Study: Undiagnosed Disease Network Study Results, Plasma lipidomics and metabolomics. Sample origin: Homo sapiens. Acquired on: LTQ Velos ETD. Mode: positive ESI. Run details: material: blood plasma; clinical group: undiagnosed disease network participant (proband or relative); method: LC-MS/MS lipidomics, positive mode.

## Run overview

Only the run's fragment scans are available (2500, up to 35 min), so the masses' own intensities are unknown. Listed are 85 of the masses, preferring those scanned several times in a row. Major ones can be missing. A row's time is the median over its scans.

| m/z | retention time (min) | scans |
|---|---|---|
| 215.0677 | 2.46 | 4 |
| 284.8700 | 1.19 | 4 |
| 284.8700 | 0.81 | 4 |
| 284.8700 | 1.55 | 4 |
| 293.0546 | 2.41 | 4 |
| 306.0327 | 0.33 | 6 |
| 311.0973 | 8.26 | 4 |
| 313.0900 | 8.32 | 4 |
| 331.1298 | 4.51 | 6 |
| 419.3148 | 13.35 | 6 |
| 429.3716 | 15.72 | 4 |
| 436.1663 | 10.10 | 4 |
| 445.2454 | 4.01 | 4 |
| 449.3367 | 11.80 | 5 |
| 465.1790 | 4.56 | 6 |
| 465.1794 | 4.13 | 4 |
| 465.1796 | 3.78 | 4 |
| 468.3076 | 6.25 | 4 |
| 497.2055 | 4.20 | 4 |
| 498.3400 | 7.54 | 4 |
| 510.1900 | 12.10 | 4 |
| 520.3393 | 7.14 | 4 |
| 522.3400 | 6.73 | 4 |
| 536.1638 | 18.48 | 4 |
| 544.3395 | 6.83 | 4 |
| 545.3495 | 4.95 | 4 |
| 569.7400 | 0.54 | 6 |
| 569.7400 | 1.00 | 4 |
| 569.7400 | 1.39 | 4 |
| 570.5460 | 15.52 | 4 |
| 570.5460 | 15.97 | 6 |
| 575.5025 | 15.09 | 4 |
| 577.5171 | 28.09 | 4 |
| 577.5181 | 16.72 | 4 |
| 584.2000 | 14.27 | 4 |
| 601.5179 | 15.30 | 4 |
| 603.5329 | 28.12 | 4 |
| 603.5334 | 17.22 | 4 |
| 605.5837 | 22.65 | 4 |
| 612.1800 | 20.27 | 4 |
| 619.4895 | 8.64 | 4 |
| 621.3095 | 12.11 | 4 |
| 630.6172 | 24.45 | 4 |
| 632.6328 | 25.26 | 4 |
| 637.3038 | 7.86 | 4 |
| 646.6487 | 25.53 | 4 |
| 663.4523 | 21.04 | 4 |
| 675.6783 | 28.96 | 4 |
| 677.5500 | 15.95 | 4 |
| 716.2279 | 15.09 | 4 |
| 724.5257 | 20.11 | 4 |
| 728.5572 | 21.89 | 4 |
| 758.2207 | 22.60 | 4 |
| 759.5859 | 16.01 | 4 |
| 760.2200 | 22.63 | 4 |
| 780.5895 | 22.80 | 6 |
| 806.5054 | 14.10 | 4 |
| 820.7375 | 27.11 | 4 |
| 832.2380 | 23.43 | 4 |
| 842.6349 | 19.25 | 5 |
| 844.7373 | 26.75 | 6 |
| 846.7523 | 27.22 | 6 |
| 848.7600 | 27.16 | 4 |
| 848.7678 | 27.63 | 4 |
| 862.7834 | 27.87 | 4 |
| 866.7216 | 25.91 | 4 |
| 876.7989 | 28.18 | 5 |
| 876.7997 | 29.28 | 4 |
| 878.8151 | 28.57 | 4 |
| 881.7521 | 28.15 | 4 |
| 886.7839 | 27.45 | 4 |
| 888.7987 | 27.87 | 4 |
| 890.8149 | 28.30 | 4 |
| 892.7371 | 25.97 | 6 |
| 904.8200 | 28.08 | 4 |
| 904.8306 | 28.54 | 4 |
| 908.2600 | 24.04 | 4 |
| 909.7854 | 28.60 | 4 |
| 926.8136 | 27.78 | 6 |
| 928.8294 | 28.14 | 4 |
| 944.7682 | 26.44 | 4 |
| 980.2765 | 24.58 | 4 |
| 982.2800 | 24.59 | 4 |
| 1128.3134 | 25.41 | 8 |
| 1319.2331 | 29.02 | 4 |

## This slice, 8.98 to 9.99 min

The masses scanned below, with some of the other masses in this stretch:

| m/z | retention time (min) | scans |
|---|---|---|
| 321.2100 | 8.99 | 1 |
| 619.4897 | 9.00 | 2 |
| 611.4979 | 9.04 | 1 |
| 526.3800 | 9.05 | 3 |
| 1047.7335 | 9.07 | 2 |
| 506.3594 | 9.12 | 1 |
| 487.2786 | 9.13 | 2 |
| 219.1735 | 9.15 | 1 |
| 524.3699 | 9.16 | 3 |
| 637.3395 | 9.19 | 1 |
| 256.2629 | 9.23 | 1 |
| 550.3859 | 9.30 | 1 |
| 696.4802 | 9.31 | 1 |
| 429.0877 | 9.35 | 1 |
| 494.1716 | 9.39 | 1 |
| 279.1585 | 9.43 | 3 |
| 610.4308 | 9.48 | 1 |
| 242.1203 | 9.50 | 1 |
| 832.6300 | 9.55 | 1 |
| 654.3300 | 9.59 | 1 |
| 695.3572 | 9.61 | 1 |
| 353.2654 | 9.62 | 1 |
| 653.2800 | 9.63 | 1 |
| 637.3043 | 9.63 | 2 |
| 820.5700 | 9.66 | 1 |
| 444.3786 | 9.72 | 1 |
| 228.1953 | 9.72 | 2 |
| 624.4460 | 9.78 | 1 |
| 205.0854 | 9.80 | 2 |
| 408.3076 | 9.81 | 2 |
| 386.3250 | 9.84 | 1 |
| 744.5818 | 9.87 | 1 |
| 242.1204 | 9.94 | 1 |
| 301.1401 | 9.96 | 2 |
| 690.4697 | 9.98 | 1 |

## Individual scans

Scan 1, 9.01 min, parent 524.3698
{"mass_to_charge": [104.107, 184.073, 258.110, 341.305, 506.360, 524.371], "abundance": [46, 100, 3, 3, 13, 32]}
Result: [M+H]+ of LPC 18:0, C26H54NO7P (rule-based lipid annotation). The spectrum gives chain length, not branching or attachment site.
Fragment ions: 104.107 C5H14NO+ | 184.073 C5H15NO4P+ | 506.360 C26H53NO6P+ (loss of H2O) | 524.371 C26H55NO7P+ (precursor)

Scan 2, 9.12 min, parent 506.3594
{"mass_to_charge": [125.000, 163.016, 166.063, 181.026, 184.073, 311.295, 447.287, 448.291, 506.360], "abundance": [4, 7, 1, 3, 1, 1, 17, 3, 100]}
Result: C26H52NO6P, seen as [M+H]+: LPC O-18:2.
Fragment ions: 125.000 C2H6O4P+ | 163.016 C5H8O4P+ | 181.026 C5H10O5P+ | 184.073 C5H15NO4P+ | 447.287 C23H44O6P+ (loss of C3H9N) | 506.360 C26H53NO6P+ (precursor)

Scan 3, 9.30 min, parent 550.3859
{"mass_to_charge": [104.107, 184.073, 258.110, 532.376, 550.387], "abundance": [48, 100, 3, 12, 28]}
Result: Lipid: LPC 20:1 (C28H56NO7P, [M+H]+). Double-bond position and branching are not determined.
Fragment ions: 104.107 C5H14NO+ | 184.073 C5H15NO4P+ | 532.376 C28H55NO6P+ (loss of H2O) | 550.387 C28H57NO7P+ (precursor)

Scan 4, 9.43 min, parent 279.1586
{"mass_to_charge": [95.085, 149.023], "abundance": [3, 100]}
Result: [M+H]+ of C16H22O4; a weak lead is Dibutyl phthalate, CCCCOC(=O)c1ccccc1C(=O)OCCCC or something close to it.
Fragment ions: 149.023 C8H5O3+

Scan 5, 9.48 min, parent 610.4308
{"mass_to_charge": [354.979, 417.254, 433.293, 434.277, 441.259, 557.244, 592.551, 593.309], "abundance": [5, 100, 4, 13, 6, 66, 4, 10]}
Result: Ion formula C34H60NO8+; adduct and structure open. A better scan would help confirm this. Some main peaks are unassigned, so the spectrum may be mixed.

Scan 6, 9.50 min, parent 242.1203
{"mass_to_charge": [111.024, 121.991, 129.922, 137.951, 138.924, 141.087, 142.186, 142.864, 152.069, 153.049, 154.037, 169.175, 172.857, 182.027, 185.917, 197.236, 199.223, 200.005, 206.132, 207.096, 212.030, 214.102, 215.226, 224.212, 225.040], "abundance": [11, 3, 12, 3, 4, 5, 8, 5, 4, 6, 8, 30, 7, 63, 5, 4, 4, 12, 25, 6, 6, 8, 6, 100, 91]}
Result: Best ion formula, uncertain: C12H20NO2S+. A better scan would help confirm this. Some main peaks are unassigned, so the spectrum may be mixed.

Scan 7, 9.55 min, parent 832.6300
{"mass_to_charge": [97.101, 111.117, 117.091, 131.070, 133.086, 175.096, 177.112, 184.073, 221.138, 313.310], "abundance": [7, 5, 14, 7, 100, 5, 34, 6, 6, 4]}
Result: [M+NH4]+ of C42H86O14; a weak lead is CCCCCCCCCCCCCCCCOCCOCCOCCOCCOCCOCCOCCOCCOCCOCCOCCOCCOCCO or something close to it.
Fragment ions: 97.101 C7H13+ | 111.117 C8H15+ | 117.091 C6H13O2+ | 131.070 C6H11O3+ | 133.086 C6H13O3+ | 175.096 C8H15O4+ | 177.112 C8H17O4+ | 221.138 C10H21O5+ | 313.310 C20H41O2+

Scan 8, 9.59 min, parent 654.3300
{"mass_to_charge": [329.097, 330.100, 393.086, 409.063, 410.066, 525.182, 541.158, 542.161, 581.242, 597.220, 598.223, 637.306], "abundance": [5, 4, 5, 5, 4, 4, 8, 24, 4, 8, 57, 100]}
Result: Best ion formula, uncertain: C33H54NO8P2+. This spectrum alone may not be enough to confirm it.
Fragment ions: 329.097 C25H13O+ | 393.086 C15H23O8P2+ | 637.306 C33H51O8P2+ (loss of NH3)
Candidates for C33H50O8P2 [M+NH4]+, with the chance of each: CC(C)(C)c1ccc(OP2(=O)OCC3(CO2)COP(=O)(Oc2ccc(C(C)(C)C)cc2C(C)(C)C)OC3)c(C(C)(C)C)c1, p=0.34 | none of these, p=0.66

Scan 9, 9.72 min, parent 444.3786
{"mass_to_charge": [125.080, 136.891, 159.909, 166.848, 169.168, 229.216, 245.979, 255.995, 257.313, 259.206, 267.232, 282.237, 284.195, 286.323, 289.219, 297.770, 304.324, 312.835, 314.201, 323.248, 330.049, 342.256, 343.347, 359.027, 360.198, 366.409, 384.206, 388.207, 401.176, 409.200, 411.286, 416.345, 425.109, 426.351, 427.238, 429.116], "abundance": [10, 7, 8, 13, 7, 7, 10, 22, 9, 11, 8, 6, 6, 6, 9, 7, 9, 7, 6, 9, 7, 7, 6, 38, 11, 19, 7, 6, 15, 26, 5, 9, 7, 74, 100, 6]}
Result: Best ion formula, uncertain: C24H50N3O4+. A better scan would help confirm this. Some main peaks are unassigned, so the spectrum may be mixed.

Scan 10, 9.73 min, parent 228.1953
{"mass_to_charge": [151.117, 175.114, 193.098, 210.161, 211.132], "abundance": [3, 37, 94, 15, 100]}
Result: Best ion formula, uncertain: C13H26NO2+. Some main peaks are unassigned, so the spectrum may be mixed.

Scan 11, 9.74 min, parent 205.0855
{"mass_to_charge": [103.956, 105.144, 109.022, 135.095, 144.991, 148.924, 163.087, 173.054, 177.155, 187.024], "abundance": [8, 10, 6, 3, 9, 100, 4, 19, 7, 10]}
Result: Best ion formula, uncertain: C12H13O3+. A better scan would help confirm this. Some main peaks are unassigned, so the spectrum may be mixed.

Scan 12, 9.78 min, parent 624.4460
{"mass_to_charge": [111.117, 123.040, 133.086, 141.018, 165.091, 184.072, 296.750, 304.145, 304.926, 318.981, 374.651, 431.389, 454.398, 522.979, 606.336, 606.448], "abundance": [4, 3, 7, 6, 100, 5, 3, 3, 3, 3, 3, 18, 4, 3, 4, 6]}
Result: Likely formula C35H58O8 ([M+NH4]+, ion C35H62NO8+). Likely class: Prenol lipids.
Fragment ions: 141.018 C6H5O4+ | 165.091 C10H13O2+ | 431.389 C29H51O2+
Candidates for C35H58O8 [M+NH4]+, with the chance of each: Cc1c(C)c2c(c(C)c1OC1OC(C(=O)O)C(O)C(O)C1O)CCC(C)(CCCC(C)CCCC(C)CCCC(C)C)O2 (in silico), p=0.21 | none of these, p=0.79

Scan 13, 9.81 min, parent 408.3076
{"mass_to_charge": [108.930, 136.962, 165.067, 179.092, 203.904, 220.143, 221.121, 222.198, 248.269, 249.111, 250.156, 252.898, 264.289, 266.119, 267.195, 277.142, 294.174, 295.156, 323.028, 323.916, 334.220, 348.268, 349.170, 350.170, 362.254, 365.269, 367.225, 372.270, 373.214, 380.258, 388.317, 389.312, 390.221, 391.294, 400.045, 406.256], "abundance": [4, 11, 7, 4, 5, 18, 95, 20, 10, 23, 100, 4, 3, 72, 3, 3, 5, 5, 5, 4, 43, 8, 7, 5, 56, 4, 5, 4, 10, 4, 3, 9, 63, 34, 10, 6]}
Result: Best ion formula, uncertain: C22H43NNaO4+. Another ion of the same compound would help confirm this. Some main peaks are unassigned, so the spectrum may be mixed.

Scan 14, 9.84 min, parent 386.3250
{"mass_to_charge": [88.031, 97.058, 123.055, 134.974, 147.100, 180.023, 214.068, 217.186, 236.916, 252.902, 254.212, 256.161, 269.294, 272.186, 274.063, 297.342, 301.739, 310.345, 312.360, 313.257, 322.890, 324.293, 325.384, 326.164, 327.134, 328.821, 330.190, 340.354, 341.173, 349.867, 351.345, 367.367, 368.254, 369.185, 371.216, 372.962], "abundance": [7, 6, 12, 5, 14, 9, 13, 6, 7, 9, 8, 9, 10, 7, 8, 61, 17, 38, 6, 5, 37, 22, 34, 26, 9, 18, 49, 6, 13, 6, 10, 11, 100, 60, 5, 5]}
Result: Best ion formula, uncertain: C22H44NO4+.

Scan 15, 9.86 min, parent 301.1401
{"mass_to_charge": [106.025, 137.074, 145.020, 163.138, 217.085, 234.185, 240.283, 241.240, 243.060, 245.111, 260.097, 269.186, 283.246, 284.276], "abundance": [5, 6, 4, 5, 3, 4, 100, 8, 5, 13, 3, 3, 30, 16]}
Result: Best ion formula, uncertain: C16H22NaO4+. A better scan would help confirm this.

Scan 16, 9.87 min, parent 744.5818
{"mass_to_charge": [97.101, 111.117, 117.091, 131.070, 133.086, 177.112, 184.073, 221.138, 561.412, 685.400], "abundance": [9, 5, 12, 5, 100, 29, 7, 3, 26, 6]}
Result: [M+NH4]+ of C38H78O12; a weak lead is CCCCCCCCCCCCCCCCOCCOCCOCCOCCOCCOCCOCCOCCOCCOCCOCCO or something close to it. Likely class: Organooxygen compounds.
Fragment ions: 97.101 C7H13+ | 111.117 C8H15+ | 117.091 C6H13O2+ | 131.070 C6H11O3+ | 133.086 C6H13O3+ | 177.112 C8H17O4+

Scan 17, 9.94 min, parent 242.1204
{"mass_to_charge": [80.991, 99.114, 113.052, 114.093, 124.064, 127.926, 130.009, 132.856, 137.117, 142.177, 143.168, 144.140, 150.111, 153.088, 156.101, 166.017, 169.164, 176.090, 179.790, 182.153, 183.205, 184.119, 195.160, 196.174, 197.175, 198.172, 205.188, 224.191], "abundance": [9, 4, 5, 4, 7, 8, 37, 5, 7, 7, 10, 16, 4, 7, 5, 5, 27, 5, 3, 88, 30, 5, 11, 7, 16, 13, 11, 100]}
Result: Best ion formula, uncertain: C12H20NO2S+. A better scan would help confirm this. Some main peaks are unassigned, so the spectrum may be mixed.

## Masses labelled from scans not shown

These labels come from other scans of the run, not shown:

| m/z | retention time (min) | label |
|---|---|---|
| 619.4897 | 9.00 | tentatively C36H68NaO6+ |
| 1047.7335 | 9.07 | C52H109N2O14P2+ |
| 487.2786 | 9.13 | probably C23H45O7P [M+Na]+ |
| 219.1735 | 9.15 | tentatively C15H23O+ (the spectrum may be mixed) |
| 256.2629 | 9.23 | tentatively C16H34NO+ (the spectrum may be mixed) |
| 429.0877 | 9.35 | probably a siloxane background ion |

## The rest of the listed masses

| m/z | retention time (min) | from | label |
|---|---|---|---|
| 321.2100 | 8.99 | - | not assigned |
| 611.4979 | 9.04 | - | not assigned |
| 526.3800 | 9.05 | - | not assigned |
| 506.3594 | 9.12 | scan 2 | putatively LPC O-18:2, C26H52NO6P [M+H]+ |
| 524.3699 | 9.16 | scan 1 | LPC 18:0, C26H54NO7P [M+H]+ |
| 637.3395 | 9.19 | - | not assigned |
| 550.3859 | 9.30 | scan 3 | LPC 20:1, C28H56NO7P [M+H]+ |
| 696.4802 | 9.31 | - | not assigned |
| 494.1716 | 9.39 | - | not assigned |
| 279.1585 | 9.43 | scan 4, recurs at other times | tentatively Dibutyl phthalate or an isomer, C16H22O4 [M+H]+, usually a lab contaminant (perhaps background, or a peak's tail) |
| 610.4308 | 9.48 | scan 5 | probably C34H60NO8+ (the spectrum may be mixed) |
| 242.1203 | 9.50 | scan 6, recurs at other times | tentatively C12H20NO2S+ (the spectrum may be mixed) (perhaps background, or a peak's tail) |
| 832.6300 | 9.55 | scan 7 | tentatively CCCCCCCCCCCCCCCCOCCOCCOCCOCCOCCOCCOCCOCCOCCOCCOCCOCCOCCO or an isomer, C42H86O14 [M+NH4]+, usually a lab contaminant |
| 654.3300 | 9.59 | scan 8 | tentatively C33H54NO8P2+ |
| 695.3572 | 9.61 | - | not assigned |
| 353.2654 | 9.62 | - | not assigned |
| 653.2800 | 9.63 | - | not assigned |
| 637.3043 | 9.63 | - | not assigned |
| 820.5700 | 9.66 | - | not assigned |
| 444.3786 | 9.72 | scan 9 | tentatively C24H50N3O4+ (the spectrum may be mixed) |
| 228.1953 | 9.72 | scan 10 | tentatively C13H26NO2+ (the spectrum may be mixed) |
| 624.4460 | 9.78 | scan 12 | probably C35H58O8 [M+NH4]+ |
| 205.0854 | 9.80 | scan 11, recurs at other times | tentatively C12H13O3+ (the spectrum may be mixed) (perhaps background, or a peak's tail) |
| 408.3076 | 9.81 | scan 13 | tentatively C22H43NNaO4+ (the spectrum may be mixed) |
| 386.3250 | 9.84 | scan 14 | tentatively C22H44NO4+ |
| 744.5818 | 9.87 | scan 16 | tentatively CCCCCCCCCCCCCCCCOCCOCCOCCOCCOCCOCCOCCOCCOCCOCCOCCO or an isomer, C38H78O12 [M+NH4]+, usually a lab contaminant |
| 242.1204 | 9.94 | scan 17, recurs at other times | tentatively C12H20NO2S+ (the spectrum may be mixed) (perhaps background, or a peak's tail) |
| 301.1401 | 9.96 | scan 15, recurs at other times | tentatively C16H22NaO4+ (perhaps background, or a peak's tail) |
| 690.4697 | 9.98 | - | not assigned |